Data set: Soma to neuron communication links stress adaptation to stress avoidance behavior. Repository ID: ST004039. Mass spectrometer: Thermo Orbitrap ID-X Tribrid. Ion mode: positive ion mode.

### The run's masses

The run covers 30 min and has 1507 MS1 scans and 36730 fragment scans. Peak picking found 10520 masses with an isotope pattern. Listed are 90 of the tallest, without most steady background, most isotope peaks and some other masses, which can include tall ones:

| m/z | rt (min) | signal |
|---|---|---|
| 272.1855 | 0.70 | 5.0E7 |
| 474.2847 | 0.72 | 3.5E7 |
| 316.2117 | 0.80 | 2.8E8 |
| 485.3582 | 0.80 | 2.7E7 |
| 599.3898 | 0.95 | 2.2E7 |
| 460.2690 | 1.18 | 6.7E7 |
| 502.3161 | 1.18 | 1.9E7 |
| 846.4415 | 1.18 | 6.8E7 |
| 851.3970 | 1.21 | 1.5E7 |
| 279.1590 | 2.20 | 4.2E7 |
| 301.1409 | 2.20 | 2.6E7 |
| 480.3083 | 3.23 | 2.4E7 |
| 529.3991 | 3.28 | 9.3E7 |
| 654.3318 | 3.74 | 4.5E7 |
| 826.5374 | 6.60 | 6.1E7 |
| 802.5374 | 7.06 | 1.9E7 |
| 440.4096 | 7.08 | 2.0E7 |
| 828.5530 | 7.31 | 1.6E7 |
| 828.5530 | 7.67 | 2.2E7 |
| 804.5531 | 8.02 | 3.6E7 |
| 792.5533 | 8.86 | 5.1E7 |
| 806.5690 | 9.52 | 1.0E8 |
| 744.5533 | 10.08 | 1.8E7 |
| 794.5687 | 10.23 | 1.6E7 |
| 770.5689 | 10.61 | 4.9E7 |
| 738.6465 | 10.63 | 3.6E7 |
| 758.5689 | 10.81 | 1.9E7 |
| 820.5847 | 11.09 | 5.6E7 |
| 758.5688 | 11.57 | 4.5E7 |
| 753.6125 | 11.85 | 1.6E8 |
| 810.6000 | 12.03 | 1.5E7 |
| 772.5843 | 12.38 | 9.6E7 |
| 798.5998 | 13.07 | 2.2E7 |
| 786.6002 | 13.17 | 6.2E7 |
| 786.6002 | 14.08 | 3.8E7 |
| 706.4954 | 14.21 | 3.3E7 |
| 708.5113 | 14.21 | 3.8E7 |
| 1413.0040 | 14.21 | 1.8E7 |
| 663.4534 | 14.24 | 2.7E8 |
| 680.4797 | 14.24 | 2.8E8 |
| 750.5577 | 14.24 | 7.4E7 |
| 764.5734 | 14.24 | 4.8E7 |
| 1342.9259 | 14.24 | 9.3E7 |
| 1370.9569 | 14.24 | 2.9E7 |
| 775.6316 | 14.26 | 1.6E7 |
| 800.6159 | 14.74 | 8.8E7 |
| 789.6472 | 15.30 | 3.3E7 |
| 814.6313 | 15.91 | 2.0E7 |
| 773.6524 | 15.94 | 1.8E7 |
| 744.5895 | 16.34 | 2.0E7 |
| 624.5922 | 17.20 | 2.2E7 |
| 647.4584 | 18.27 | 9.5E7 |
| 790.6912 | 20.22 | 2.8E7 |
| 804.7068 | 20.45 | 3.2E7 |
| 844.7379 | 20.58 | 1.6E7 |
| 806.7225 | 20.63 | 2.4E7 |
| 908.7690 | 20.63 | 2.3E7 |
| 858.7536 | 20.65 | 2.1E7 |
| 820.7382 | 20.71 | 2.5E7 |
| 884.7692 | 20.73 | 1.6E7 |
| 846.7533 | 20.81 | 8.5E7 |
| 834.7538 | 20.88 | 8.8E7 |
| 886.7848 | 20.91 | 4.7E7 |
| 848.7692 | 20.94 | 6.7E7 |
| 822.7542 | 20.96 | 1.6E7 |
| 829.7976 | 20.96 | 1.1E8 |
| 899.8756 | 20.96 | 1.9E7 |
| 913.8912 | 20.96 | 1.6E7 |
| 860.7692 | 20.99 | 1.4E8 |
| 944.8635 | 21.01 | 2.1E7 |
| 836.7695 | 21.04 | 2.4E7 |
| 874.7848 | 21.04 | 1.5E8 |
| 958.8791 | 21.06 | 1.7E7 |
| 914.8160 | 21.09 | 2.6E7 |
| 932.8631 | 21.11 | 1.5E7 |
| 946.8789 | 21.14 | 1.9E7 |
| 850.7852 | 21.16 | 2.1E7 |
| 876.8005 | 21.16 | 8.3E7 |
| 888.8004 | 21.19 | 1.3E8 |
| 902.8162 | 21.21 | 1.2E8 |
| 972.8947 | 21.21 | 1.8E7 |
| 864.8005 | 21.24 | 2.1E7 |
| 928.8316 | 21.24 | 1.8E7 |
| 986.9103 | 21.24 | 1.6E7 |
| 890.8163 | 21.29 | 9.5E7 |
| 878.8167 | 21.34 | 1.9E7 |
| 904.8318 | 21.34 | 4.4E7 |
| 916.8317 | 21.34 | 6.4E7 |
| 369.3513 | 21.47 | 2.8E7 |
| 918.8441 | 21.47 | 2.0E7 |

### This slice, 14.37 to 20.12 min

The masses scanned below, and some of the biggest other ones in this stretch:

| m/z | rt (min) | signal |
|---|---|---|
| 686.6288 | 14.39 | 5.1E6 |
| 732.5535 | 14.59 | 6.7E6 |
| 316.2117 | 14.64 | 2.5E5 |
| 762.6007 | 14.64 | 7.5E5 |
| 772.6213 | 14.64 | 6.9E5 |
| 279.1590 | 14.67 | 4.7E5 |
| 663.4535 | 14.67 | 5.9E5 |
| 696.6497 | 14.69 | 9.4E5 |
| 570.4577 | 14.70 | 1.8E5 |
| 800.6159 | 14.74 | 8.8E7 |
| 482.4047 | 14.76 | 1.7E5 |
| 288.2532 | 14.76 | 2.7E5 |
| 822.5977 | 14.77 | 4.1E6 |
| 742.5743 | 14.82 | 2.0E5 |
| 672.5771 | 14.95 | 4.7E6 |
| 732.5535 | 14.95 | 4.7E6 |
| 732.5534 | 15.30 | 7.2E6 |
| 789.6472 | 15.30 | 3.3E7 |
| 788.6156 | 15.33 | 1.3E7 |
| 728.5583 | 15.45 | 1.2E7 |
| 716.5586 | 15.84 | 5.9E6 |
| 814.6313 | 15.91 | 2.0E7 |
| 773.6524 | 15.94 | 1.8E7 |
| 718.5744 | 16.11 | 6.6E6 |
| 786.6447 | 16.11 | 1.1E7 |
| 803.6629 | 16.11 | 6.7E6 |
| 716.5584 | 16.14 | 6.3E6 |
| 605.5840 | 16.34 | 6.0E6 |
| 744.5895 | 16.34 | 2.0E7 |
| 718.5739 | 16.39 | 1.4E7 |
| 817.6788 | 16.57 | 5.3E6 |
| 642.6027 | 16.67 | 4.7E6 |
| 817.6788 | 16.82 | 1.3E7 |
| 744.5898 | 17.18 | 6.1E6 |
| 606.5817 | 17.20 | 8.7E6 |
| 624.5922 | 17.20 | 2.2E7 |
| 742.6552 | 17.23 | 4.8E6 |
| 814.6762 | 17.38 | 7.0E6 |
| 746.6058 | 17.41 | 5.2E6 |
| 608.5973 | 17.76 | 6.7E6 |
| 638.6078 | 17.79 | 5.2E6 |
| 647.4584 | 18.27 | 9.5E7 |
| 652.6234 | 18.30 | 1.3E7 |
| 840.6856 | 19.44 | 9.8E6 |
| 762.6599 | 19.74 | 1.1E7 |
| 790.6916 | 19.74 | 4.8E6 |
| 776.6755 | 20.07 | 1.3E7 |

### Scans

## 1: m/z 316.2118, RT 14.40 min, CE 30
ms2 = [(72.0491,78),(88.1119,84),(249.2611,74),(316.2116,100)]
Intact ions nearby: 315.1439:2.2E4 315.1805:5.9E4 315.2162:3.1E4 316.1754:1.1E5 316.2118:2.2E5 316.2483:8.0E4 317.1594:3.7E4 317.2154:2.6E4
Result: Best ion formula, uncertain: C16H30NO5+. This scan alone may not settle the call.

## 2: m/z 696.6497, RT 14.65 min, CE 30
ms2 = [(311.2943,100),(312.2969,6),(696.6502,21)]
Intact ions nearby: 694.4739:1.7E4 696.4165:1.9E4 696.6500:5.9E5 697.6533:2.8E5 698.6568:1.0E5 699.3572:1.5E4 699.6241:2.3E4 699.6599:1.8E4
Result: Composition C43H86NO5+; not identified further.
Structure candidates for C43H86NO5 [M]+, most likely first: 26% 2-hydroxyethyl-methyl-bis(2-octadecanoyloxyethyl)azanium, CCCCCCCCCCCCCCCCCC(=O)OCC[N+](C)(CCO)CCOC(=O)CCCCCCCCCCCCCCCCC | 74% not listed
Fragment ions: 311.2943 = C20H39O2+ | 696.6502 = precursor

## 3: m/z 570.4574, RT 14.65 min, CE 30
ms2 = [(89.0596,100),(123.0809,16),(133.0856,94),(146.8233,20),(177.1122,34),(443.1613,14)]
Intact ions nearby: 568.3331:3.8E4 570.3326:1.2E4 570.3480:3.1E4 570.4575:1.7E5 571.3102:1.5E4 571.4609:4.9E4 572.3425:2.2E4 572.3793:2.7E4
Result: Ion C29H64NO9+, likely [M+NH4]+ of C29H60O9; structure open. Likely class: Organooxygen compounds.
Structure candidates for C29H60O9 [M+NH4]+, most likely first: 26% CCCCCCCCCCCC(C)OCCOCCOCCOCCOCCOCCOCCOCCO | 14% CCCCCCCCCCCCCOCCOCCOCCOCCOCCOCCOCCOCCO | 4% CCCCCCCCCCC(CC)OCCOCCOCCOCCOCCOCCOCCOCCO (in silico) | 3% CCCCCCC(CCCCCC)OCCOCCOCCOCCOCCOCCOCCOCCO (in silico) | 53% not listed
Fragment ions: 89.0596 = C4H9O2+ | 123.0809 = C8H11O+ | 133.0856 = C6H13O3+ | 177.1122 = C8H17O4+

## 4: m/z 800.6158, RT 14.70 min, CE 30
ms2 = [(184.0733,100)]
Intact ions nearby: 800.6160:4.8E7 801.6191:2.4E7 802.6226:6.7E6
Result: Ion C45H87NO8P+, likely [M+H]+ of C45H86NO8P; structure open. Likely class: Glycerophospholipids.
Fragment ions: 184.0733 = C5H15NO4P+

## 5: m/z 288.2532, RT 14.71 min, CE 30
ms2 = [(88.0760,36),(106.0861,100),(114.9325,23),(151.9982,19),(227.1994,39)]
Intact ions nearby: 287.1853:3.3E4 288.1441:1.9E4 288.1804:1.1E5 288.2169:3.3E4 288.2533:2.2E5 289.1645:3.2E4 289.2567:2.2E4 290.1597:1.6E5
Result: [M+H]+ of C16H33NO3: Lauryl diethanolamide, CCCCCCCCCCCC(=O)N(CCO)CCO, or an isomer much like it. Likely class: Fatty Acyls.
Structure candidates for C16H33NO3 [M+H]+, most likely first: 16% Lauryl diethanolamide, CCCCCCCCCCCC(=O)N(CCO)CCO | 84% not listed
Fragment ions: 88.0760 = C4H10NO+ | 106.0861 = C4H12NO2+ (loss of C12H22O) | 227.1994 = C14H27O2+ (loss of C2H7NO)

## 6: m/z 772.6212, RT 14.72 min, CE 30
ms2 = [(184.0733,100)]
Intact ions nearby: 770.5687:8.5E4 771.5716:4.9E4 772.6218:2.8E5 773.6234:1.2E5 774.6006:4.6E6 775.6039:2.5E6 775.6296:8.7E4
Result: [M+H]+ of PC O-36:2, C44H86NO7P.
Fragment ions: 184.0733 = C5H15NO4P+

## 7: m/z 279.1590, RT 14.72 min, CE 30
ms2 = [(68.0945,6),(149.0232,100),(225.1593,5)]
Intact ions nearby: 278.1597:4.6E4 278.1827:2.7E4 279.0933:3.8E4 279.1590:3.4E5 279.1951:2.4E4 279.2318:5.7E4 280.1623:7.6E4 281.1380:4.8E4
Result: Composition C16H23O4+; not identified further. Likely class: Benzene and substituted derivatives.
Structure candidates for C16H22O4 [M+H]+, most likely first: 26% Dibutyl phthalate, CCCCOC(=O)c1ccccc1C(=O)OCCCC | 7% Diisobutyl phthalate, CC(C)COC(=O)c1ccccc1C(=O)OCC(C)C | 5% Octyl hydrogen phthalate, CCCCCCCCOC(=O)c1ccccc1C(=O)O | 62% not listed
Fragment ions: 149.0232 = C8H5O3+ (loss of C8H18O)

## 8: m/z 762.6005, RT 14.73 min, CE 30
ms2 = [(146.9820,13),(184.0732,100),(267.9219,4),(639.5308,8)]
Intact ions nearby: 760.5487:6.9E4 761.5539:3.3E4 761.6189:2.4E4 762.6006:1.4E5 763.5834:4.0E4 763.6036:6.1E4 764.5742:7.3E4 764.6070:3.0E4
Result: [M+H]+ of PC 34:0, C42H84NO8P.
Fragment ions: 184.0732 = C5H15NO4P+ | 639.5308 = C35H76O7P+ (loss of C7H9NO)

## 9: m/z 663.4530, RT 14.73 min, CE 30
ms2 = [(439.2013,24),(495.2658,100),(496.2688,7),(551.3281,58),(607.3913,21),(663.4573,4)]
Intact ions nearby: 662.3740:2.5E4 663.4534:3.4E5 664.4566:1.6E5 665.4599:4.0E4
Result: Neutral formula C42H63O4P ([M+H]+); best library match Tris(2,4-di-tert-butylphenyl)phosphate, SMILES CC(C)(C)c1ccc(OP(=O)(Oc2ccc(C(C)(C)C)cc2C(C)(C)C)Oc2ccc(C(C)(C)C)cc2C(C)(C)C)c(C(C)(C)C)c1. (Organic phosphoric acids and derivatives).
Fragment ions: 439.2013 = C26H32O4P+ | 495.2658 = C30H40O4P+ (loss of C12H24) | 551.3281 = C34H48O4P+ (loss of C8H16) | 607.3913 = C38H56O4P+ (loss of C4H8) | 663.4573 = precursor

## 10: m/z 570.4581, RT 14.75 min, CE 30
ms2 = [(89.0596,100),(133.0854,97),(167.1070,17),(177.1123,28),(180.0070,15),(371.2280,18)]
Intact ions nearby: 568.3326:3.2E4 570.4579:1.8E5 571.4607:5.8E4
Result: Ion C29H64NO9+, likely [M+NH4]+ of C29H60O9; structure open. Likely class: Organooxygen compounds.
Structure candidates for C29H60O9 [M+NH4]+, most likely first: 26% CCCCCCCCCCCC(C)OCCOCCOCCOCCOCCOCCOCCOCCO | 14% CCCCCCCCCCCCCOCCOCCOCCOCCOCCOCCOCCOCCO | 4% CCCCCCCCCCC(CC)OCCOCCOCCOCCOCCOCCOCCOCCO (in silico) | 3% CCCCCCC(CCCCCC)OCCOCCOCCOCCOCCOCCOCCOCCO (in silico) | 53% not listed
Fragment ions: 89.0596 = C4H9O2+ | 133.0854 = C6H13O3+ | 167.1070 = C10H15O2+ | 177.1123 = C8H17O4+ | 371.2280 = C16H35O9+ (loss of C13H29N)

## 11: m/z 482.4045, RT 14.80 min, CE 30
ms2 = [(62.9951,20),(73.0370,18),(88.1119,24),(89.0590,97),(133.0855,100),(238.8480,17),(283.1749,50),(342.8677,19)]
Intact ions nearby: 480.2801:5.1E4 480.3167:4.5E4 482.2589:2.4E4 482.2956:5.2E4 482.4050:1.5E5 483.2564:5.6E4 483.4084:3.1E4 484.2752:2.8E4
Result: Composition C25H56NO7+; not identified further. Likely class: Organooxygen compounds.
Fragment ions: 283.1749 = C12H27O7+ (loss of C13H29N)

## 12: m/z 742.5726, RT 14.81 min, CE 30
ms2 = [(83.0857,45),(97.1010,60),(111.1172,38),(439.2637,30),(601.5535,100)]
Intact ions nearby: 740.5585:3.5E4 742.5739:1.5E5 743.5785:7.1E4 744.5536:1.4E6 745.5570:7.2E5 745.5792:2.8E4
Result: Composition C42H81NO7P+; not identified further. Likely class: Glycerophospholipids.
Fragment ions: 83.0857 = C6H11+ | 97.1010 = C7H13+ | 111.1172 = C8H15+ | 601.5535 = C40H73O3+ (loss of C2H8NO4P)

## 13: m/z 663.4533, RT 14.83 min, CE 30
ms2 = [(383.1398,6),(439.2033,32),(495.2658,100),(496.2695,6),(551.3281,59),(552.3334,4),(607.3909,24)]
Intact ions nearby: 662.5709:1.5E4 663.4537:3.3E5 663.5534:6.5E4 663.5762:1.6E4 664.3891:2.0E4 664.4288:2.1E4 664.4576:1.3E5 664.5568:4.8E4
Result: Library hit: Tris(2,4-di-tert-butylphenyl)phosphate; C42H63O4P; [M+H]+; CC(C)(C)c1ccc(OP(=O)(Oc2ccc(C(C)(C)C)cc2C(C)(C)C)Oc2ccc(C(C)(C)C)cc2C(C)(C)C)c(C(C)(C)C)c1. Compound class: Organic acids and derivatives / Organic phosphoric acids and derivatives.
Fragment ions: 383.1398 = C22H24O4P+ | 439.2033 = C26H32O4P+ | 495.2658 = C30H40O4P+ (loss of C12H24) | 551.3281 = C34H48O4P+ (loss of C8H16) | 607.3909 = C38H56O4P+ (loss of C4H8)

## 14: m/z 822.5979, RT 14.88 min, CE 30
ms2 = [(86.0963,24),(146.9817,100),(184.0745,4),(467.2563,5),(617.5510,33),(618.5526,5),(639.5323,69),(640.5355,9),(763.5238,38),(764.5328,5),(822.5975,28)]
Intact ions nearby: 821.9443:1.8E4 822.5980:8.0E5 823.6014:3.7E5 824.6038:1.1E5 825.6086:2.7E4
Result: Appears at about the same time as scan 4, and together they fit one molecule, C45H86NO8P, as [M+H]+ there and [M+Na]+ here. The ion is then C45H86NNaO8P+.
Fragment ions: 86.0963 = C5H12N+ | 146.9817 = C2H5NaO4P+ | 617.5510 = C40H73O4+ | 763.5238 = C42H77NaO8P+ (loss of C3H9N) | 822.5975 = precursor

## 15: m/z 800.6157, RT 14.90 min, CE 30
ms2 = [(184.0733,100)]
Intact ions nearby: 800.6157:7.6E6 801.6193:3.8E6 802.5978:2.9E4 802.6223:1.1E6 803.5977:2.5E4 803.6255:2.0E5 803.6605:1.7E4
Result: Ion C45H87NO8P+, likely [M+H]+ of C45H86NO8P; structure open. Likely class: Glycerophospholipids.
Fragment ions: 184.0733 = C5H15NO4P+

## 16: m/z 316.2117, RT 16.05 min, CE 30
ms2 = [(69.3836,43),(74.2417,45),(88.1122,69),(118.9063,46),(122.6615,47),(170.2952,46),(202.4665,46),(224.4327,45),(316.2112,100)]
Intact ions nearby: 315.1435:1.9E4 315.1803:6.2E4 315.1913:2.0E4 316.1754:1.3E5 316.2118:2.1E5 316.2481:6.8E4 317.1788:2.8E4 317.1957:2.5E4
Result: Best ion formula, uncertain: C16H30NO5+. This scan alone may not settle the call. Some main peaks are unassigned, so the spectrum may be mixed. The spectrum may be mixed.

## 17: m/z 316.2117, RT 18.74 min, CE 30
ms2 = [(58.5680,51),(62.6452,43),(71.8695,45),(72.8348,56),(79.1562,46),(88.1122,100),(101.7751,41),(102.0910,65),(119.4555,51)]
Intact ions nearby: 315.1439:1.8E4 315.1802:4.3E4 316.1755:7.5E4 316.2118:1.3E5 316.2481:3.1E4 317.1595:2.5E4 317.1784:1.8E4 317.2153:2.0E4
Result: Best ion formula, uncertain: C16H30NO5+. This scan alone may not settle the call. Some main peaks are unassigned, so the spectrum may be mixed.

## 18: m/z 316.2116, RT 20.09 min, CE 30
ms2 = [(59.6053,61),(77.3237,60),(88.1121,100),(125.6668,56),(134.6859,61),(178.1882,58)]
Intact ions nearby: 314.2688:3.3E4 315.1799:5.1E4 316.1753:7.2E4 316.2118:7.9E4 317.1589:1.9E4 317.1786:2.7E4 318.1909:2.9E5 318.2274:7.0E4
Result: Best ion formula, uncertain: C16H30NO5+. This scan alone may not settle the call. Some main peaks are unassigned, so the spectrum may be mixed.

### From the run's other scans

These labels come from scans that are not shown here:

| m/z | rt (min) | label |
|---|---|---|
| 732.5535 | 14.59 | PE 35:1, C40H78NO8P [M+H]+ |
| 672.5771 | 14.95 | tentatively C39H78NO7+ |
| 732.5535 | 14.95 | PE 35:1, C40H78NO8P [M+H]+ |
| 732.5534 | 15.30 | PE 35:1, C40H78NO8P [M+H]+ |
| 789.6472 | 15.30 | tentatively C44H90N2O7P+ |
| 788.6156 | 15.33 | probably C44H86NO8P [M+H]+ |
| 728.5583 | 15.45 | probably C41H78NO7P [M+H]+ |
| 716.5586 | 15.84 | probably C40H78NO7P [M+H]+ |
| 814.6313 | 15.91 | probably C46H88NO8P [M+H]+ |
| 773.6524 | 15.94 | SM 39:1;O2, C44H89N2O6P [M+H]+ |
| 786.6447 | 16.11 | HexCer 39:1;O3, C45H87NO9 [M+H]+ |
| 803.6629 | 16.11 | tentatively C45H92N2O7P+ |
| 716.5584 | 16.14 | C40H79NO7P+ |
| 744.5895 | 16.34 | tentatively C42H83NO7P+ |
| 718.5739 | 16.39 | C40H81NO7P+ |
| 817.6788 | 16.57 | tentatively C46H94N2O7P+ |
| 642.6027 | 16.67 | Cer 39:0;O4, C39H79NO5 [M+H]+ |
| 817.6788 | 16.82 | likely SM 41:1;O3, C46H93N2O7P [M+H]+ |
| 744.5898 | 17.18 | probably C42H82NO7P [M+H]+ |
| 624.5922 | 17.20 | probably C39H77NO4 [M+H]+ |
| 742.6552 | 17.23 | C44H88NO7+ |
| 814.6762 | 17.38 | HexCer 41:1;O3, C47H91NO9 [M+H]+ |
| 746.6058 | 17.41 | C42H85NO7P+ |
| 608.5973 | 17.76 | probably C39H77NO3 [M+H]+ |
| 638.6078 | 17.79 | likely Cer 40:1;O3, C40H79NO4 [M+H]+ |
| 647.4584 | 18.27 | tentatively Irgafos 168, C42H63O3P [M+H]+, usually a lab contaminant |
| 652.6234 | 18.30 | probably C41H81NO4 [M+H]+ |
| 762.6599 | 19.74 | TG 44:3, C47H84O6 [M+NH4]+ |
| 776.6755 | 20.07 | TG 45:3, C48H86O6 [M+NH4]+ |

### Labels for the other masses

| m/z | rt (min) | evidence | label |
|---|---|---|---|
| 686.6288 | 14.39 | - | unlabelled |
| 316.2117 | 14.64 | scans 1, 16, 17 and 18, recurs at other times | tentatively C16H30NO5+ (perhaps background, or a peak's tail) |
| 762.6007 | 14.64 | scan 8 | PC 34:0, C42H84NO8P [M+H]+ |
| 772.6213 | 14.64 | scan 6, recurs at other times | PC O-36:2, C44H86NO7P [M+H]+ (perhaps background, or a peak's tail) |
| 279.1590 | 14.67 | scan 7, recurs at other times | C16H23O4+ (perhaps background, or a peak's tail) |
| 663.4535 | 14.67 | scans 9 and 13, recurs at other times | putatively Tris(2,4-di-tert-butylphenyl)phosphate, C42H63O4P [M+H]+, usually a lab contaminant (perhaps background, or a peak's tail) |
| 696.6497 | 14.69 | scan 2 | C43H86NO5+ |
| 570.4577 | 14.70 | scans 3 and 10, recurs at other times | probably C29H60O9 [M+NH4]+ (perhaps background, or a peak's tail) |
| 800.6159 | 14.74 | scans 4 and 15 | probably C45H86NO8P [M+H]+ |
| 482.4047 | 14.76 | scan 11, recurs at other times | C25H56NO7+ (perhaps background, or a peak's tail) |
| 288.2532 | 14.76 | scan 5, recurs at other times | Lauryl diethanolamide or an isomer, C16H33NO3 [M+H]+, usually a lab contaminant (perhaps background, or a peak's tail) |
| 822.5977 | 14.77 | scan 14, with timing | probably [M+Na]+ of the molecule that gives 800.6159 (C45H86NO8P) |
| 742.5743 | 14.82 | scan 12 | C42H81NO7P+ |
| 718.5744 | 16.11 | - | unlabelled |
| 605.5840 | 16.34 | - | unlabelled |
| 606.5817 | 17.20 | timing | probably [M+H-H2O]+ of the molecule that gives 624.5922 (C39H77NO4) |
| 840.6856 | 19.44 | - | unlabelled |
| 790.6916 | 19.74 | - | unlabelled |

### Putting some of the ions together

- At 14.74 min, 2 masses probably come from one molecule, C45H86NO8P: 800.6159 [M+H]+ and 822.5977 [M+Na]+.
- At 17.20 min, 2 masses probably come from one molecule, C39H77NO4: 624.5922 [M+H]+ and 606.5817 [M+H-H2O]+.